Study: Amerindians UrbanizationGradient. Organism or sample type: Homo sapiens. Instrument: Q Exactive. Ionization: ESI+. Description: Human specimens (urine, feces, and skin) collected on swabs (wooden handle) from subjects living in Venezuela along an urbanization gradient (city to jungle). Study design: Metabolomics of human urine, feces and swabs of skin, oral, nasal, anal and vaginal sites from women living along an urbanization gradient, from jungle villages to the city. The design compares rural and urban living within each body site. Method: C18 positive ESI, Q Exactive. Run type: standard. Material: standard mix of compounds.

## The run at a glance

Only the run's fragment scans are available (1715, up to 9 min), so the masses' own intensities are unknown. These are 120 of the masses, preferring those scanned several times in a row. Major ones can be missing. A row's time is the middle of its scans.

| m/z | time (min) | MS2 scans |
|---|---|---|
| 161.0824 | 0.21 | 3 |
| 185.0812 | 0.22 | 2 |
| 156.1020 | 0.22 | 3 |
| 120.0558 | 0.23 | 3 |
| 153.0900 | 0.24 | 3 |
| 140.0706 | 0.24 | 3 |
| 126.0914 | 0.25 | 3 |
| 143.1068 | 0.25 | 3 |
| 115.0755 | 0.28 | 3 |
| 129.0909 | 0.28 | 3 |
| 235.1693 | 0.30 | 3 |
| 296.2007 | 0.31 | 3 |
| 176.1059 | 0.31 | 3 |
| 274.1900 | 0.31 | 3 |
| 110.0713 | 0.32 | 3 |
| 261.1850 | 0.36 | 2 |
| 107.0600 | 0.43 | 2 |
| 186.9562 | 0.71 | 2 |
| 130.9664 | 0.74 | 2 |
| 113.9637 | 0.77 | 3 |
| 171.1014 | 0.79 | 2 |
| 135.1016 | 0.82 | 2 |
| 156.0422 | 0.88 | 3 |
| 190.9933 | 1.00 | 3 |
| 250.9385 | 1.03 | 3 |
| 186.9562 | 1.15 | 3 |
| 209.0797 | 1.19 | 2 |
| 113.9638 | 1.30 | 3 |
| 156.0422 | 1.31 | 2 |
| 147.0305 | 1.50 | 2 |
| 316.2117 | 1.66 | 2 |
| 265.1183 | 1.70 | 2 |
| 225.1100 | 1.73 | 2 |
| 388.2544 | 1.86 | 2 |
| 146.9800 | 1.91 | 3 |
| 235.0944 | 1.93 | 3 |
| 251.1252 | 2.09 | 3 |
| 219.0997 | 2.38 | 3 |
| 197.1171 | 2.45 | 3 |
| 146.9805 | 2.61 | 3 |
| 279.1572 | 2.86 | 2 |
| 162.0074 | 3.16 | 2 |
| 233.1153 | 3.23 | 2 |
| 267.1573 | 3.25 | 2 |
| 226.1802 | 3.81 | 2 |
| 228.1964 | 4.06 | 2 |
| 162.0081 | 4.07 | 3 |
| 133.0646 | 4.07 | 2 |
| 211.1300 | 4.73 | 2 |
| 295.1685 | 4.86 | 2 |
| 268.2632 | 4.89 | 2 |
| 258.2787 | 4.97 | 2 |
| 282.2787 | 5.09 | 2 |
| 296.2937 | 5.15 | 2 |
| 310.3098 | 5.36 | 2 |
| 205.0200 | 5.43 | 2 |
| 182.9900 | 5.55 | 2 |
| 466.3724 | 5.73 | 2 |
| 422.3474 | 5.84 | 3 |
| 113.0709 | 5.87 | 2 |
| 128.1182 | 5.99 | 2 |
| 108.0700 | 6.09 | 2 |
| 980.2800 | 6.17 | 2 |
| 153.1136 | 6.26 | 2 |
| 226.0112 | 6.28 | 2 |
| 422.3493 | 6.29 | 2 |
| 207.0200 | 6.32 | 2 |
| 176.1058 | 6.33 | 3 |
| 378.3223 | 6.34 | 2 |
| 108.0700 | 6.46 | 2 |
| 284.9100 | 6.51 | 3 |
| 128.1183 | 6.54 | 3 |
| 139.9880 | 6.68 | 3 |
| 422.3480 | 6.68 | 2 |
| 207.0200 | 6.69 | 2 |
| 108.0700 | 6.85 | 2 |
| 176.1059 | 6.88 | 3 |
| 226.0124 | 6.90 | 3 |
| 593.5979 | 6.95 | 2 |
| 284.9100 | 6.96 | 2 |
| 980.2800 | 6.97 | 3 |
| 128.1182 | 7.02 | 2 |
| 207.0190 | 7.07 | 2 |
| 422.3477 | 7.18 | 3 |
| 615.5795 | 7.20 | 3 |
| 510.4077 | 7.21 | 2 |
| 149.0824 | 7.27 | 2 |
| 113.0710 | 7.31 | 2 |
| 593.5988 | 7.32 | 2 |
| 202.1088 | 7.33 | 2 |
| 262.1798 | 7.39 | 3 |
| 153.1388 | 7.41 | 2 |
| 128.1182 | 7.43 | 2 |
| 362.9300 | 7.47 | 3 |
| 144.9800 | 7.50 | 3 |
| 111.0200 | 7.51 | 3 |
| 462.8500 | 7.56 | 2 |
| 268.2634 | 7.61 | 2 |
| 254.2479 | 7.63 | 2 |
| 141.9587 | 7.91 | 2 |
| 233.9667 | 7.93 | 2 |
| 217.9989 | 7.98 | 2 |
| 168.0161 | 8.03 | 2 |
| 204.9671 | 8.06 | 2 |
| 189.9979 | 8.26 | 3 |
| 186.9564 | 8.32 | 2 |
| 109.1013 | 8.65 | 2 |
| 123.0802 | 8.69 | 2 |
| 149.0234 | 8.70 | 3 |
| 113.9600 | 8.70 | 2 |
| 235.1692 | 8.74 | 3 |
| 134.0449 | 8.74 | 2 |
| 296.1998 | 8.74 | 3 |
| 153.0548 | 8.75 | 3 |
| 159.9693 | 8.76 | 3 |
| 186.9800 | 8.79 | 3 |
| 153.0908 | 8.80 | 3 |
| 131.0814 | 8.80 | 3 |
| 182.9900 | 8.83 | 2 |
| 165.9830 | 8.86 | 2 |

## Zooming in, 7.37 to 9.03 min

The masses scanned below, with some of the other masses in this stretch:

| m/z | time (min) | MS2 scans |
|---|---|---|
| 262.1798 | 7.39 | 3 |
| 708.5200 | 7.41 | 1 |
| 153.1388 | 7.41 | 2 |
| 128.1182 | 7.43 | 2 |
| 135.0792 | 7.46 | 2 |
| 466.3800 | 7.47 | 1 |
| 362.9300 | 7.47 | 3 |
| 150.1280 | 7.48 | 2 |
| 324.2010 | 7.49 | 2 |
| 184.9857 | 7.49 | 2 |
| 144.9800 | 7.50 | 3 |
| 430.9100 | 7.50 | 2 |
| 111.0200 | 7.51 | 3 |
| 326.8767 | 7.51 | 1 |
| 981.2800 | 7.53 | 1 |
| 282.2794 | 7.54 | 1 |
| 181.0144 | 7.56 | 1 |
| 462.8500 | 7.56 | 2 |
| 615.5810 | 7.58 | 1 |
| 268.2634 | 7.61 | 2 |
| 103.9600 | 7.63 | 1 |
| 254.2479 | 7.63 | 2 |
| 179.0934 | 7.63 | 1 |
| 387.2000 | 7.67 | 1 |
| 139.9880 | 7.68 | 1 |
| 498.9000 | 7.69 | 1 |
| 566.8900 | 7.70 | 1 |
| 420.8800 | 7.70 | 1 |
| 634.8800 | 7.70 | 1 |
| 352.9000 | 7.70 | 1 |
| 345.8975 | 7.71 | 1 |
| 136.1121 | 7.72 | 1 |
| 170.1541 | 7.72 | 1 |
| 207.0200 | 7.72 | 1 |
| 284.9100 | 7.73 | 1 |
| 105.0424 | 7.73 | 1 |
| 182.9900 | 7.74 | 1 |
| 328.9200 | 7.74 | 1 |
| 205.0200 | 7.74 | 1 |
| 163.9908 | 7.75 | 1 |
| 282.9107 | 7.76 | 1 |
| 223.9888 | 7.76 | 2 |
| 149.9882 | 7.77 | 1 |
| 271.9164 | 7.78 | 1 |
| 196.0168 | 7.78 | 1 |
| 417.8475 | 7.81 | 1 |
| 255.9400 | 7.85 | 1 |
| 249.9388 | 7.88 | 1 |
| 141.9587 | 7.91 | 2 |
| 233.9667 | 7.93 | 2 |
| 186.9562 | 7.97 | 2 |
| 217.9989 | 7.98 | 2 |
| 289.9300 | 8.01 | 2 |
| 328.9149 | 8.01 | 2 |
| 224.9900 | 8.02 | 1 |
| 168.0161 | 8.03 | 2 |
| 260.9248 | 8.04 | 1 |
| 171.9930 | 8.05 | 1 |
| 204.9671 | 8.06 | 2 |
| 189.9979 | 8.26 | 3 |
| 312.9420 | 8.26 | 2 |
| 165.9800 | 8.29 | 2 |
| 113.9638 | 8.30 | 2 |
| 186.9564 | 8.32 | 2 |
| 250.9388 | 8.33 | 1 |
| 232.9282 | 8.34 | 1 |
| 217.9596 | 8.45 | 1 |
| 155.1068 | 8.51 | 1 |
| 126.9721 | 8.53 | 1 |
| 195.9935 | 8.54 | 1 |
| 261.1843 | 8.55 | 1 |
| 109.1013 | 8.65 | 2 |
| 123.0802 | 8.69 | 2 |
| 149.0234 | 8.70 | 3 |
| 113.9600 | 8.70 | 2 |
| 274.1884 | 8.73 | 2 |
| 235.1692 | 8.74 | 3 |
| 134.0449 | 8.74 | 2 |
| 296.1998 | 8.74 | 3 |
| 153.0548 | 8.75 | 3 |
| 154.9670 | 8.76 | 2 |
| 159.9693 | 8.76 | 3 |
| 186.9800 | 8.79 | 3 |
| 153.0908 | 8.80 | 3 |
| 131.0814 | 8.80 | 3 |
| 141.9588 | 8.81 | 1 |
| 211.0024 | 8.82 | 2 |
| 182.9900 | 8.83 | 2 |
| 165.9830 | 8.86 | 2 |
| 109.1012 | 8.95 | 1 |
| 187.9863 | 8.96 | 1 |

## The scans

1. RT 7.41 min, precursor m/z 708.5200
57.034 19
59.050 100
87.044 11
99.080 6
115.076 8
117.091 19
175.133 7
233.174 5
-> Formula candidates: C44H70NO6+, score 0.50; C37H75NO9P+, score 0.14. Under C44H70NO6+: assigned ions: 233.174 C12H25O4+, 175.133 C9H19O3+, 117.091 C6H13O2+, 115.076 C6H11O2+, 99.080 C6H11O+, 87.044 C4H7O2+, 59.050 C3H7O+, 57.034 C3H5O+.

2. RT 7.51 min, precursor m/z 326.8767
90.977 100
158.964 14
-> Likely salt cluster ion: C2H6O6Cl2Na4K+.

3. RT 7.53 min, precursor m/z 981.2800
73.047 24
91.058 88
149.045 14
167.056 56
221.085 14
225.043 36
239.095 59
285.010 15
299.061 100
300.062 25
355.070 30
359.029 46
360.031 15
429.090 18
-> Reads as siloxane background ion.

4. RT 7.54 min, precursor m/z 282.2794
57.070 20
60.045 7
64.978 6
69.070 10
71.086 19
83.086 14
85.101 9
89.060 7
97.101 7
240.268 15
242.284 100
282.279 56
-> Best ion formula, uncertain: C18H36NO+. Possibly formed in the source.
Annotated peaks: 57.070 C4H9+; 60.045 C2H6NO+; 69.070 C5H9+; 71.086 C5H11+; 83.086 C6H11+; 85.101 C6H13+; 97.101 C7H13+; 240.268 C16H34N+; 282.279 C18H36NO+ precursor

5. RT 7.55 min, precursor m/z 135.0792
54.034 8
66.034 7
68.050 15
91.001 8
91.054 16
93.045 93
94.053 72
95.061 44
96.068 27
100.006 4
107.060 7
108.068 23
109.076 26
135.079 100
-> Mass differences fit HCN to 108.068. By mass alone: 107.060 C6H7N2+, 95.061 C5H7N2+, 93.045 C5H5N2+, 91.054 C7H7+, 68.050 C4H6N+, 66.034 C4H4N+.

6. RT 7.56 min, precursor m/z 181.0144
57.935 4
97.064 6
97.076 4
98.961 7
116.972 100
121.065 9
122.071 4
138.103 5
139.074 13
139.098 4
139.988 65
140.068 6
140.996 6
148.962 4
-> Reads as inorganic or metal-containing ion.

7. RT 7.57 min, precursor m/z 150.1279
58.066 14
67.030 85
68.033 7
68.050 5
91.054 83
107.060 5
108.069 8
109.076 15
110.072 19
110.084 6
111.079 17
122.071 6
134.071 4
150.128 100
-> Composition C10H16N+; not identified further.

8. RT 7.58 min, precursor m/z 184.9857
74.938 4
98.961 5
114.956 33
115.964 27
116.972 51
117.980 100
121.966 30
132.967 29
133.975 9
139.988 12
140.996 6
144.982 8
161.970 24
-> Reads as inorganic or metal-containing ion.

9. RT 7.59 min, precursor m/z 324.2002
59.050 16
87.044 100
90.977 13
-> C14H30NO7+; most likely C14H26O7 as [M+NH4]+. No structure assigned.
Annotated peaks: 59.050 C3H7O+; 87.044 C4H7O2+

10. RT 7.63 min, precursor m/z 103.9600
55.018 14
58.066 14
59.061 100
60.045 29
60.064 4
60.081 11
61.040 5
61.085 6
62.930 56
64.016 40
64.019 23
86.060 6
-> Reads as inorganic or metal-containing ion. A better scan would help confirm this.

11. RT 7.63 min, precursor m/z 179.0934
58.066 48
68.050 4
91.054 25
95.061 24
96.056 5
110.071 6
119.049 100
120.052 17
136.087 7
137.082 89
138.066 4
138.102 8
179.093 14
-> Composition C8H11N4O+; not identified further.
Annotated peaks: 58.066 C3H8N+; 68.050 C4H6N+; 95.061 C5H7N2+; 96.056 C4H6N3+; 110.071 C5H8N3+; 136.087 C7H10N3+; 137.082 C6H9N4+; 138.066 C6H8N3O+; 179.093 C8H11N4O+ precursor

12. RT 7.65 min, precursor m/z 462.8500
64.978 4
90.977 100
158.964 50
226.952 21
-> Likely salt cluster ion: C4H8O10Cl2Na6K+.

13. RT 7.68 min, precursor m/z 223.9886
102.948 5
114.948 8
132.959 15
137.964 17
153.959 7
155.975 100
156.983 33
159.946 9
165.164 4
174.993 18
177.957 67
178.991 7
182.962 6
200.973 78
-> Reads as inorganic or metal-containing ion.

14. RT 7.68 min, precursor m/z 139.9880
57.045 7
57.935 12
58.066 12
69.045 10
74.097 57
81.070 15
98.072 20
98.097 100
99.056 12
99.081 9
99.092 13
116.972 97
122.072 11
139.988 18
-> Reads as inorganic or metal-containing ion. A better scan would help confirm this.

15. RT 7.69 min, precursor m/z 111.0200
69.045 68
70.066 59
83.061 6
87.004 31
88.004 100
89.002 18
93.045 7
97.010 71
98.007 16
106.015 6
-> Not annotated.

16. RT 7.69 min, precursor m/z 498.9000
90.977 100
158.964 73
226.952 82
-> Reads as salt cluster ion.

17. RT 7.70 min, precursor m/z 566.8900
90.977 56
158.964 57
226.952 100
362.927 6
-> Reads as salt cluster ion.

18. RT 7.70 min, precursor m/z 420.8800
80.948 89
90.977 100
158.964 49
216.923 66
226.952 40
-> Reads as inorganic or metal-containing ion.

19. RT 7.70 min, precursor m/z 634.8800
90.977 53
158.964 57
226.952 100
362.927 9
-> Reads as salt cluster ion.

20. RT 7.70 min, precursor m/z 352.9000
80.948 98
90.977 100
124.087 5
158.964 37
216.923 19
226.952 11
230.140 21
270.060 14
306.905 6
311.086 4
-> Reads as inorganic or metal-containing ion.

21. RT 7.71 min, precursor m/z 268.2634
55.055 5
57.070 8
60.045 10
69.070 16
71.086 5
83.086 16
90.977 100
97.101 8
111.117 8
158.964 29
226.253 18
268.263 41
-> Best ion formula, uncertain: C17H34NO+. Much of the strong signal is not assigned to this ion.

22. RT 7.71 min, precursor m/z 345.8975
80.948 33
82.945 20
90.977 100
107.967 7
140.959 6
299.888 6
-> Reads as inorganic or metal-containing ion. A better scan would help confirm this.

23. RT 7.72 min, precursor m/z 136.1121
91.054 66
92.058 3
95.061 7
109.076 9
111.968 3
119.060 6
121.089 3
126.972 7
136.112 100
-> Composition C9H14N+; not identified further.
Annotated peaks: 91.054 C7H7+; 136.112 C9H14N+ precursor

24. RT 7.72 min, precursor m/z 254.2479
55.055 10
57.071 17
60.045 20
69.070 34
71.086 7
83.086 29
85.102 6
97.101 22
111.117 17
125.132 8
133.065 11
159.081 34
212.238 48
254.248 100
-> C16H32NO+; most likely C16H31NO as [M+H]+. No structure assigned.
Annotated peaks: 55.055 C4H7+; 57.071 C4H9+; 60.045 C2H6NO+; 69.070 C5H9+; 71.086 C5H11+; 83.086 C6H11+; 85.102 C6H13+; 97.101 C7H13+; 111.117 C8H15+; 125.132 C9H17+; 212.238 C14H30N+; 254.248 C16H32NO+ precursor

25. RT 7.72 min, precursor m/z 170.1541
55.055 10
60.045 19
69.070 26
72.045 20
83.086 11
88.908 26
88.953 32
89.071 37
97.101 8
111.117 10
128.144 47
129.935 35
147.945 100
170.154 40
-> C10H20NO+; most likely C10H19NO as [M+H]+. No structure assigned. Much of the strong signal is not assigned to this ion.

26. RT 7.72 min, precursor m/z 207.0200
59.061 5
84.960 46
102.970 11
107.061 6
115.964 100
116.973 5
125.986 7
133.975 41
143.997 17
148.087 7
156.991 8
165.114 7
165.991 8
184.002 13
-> Reads as inorganic or metal-containing ion.

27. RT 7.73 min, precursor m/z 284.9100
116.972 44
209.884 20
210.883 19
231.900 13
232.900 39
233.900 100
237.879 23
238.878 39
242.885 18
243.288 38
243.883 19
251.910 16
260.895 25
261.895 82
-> Reads as inorganic or metal-containing ion.

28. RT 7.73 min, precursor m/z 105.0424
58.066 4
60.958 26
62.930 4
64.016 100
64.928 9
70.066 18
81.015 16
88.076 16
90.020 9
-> No annotation.

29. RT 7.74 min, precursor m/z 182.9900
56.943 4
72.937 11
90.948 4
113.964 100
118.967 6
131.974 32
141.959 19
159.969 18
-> Reads as inorganic or metal-containing ion.

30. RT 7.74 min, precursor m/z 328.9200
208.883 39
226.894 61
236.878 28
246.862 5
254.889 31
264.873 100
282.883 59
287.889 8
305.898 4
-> Reads as inorganic or metal-containing ion.

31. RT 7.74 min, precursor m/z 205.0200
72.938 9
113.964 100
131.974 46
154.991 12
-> Reads as inorganic or metal-containing ion.

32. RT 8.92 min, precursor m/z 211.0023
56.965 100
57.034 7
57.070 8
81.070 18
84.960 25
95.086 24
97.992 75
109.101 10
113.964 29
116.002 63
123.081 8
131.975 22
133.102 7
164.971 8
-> By mass alone: 57.034 C3H5O+.

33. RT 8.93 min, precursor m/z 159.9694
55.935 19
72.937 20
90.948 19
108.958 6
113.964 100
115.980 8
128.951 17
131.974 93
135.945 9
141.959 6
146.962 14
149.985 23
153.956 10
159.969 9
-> Reads as inorganic or metal-containing ion.

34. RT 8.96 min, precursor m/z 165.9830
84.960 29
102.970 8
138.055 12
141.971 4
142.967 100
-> Reads as inorganic or metal-containing ion. A better scan would help confirm this.

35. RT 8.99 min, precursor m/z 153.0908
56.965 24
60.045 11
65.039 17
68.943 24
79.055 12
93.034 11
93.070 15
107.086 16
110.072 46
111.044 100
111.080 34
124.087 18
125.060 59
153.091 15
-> Best ion formula, uncertain: C9H13O2+.
Annotated peaks: 65.039 C5H5+; 79.055 C6H7+; 93.034 C6H5O+; 93.070 C7H9+; 107.086 C8H11+; 111.044 C6H7O2+; 111.080 C7H11O+; 125.060 C7H9O2+; 153.091 C9H13O2+ precursor

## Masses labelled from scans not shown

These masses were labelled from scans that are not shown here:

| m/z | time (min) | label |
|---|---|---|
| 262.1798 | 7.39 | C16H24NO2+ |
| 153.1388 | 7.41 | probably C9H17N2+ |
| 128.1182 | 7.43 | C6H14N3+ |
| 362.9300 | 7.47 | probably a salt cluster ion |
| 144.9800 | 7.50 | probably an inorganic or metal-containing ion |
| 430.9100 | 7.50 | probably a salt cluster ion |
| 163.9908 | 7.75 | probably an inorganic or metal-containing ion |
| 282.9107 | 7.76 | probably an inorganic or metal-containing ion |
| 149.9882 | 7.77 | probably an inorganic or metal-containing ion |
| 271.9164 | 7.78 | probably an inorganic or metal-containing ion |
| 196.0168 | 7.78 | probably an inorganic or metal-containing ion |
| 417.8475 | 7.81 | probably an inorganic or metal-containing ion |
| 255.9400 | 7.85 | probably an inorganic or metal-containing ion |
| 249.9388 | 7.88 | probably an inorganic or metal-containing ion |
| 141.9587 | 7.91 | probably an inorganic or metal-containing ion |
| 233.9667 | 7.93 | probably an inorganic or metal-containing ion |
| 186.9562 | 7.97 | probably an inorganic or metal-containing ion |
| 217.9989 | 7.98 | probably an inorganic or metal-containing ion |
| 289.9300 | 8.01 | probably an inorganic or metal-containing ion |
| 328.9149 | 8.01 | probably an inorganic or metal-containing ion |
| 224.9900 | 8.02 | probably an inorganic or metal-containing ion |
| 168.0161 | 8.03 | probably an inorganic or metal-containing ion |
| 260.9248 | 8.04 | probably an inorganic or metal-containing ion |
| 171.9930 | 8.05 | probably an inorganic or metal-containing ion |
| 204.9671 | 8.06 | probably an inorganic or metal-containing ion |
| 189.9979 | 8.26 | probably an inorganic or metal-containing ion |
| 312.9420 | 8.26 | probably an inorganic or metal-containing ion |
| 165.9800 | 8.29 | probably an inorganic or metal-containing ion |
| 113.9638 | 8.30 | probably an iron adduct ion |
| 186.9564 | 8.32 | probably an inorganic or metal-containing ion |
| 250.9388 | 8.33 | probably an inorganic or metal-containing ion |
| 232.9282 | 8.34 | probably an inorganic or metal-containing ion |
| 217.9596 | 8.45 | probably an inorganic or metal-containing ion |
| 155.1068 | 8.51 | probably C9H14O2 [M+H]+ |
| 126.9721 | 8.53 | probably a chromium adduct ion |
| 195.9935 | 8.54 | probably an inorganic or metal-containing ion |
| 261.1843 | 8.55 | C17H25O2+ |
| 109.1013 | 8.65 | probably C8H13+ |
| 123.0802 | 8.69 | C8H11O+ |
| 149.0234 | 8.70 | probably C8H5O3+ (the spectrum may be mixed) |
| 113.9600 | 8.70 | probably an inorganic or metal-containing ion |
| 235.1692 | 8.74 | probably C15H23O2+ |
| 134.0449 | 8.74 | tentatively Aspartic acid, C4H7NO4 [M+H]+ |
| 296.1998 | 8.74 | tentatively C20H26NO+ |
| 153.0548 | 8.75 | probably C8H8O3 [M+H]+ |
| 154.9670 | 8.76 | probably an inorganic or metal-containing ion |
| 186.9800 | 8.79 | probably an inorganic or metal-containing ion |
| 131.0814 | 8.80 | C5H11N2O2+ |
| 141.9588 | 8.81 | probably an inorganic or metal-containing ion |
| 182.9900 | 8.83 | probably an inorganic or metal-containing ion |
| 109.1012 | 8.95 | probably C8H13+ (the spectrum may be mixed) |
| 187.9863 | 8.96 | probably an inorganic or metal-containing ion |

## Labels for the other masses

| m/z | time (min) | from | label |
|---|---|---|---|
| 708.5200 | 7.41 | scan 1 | unknown |
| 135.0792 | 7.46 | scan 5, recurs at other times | unknown (perhaps background, or a peak's tail) |
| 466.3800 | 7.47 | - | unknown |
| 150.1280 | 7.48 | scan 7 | probably C10H16N+ |
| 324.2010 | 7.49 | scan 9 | probably C14H26O7 [M+NH4]+ |
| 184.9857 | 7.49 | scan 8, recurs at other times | probably an inorganic or metal-containing ion (perhaps background, or a peak's tail) |
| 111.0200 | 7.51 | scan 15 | unknown |
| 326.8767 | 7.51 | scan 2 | probably a salt cluster ion |
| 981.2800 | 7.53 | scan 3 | probably a siloxane background ion |
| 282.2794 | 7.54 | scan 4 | tentatively C18H36NO+ |
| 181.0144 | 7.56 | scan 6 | probably an inorganic or metal-containing ion |
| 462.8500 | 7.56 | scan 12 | probably a salt cluster ion |
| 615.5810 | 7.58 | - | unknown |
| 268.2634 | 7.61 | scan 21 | tentatively C17H34NO+ (the spectrum may be mixed) |
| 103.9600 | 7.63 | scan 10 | probably an inorganic or metal-containing ion |
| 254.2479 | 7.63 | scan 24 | probably C16H31NO [M+H]+ |
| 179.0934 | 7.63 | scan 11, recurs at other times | C8H11N4O+ (perhaps background, or a peak's tail) |
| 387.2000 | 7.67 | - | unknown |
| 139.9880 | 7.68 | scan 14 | probably an inorganic or metal-containing ion |
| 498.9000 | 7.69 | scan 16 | probably a salt cluster ion |
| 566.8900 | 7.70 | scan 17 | probably a salt cluster ion |
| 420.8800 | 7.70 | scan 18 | probably an inorganic or metal-containing ion |
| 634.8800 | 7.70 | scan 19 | probably a salt cluster ion |
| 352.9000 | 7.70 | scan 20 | probably an inorganic or metal-containing ion |
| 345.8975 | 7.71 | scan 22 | probably an inorganic or metal-containing ion |
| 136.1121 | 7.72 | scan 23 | C9H14N+ |
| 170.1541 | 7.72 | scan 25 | probably C10H19NO [M+H]+ (the spectrum may be mixed) |
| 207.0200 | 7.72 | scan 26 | probably an inorganic or metal-containing ion |
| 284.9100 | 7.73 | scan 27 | probably an inorganic or metal-containing ion |
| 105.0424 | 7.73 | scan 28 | unknown |
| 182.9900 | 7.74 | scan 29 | probably an inorganic or metal-containing ion |
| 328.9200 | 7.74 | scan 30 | probably an inorganic or metal-containing ion |
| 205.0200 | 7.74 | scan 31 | probably an inorganic or metal-containing ion |
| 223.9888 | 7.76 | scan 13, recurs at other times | probably an inorganic or metal-containing ion (perhaps background, or a peak's tail) |
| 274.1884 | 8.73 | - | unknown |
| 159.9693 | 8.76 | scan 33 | probably an inorganic or metal-containing ion |
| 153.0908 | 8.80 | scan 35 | tentatively C9H13O2+ |
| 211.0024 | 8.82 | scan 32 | unknown |
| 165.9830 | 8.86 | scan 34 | probably an inorganic or metal-containing ion |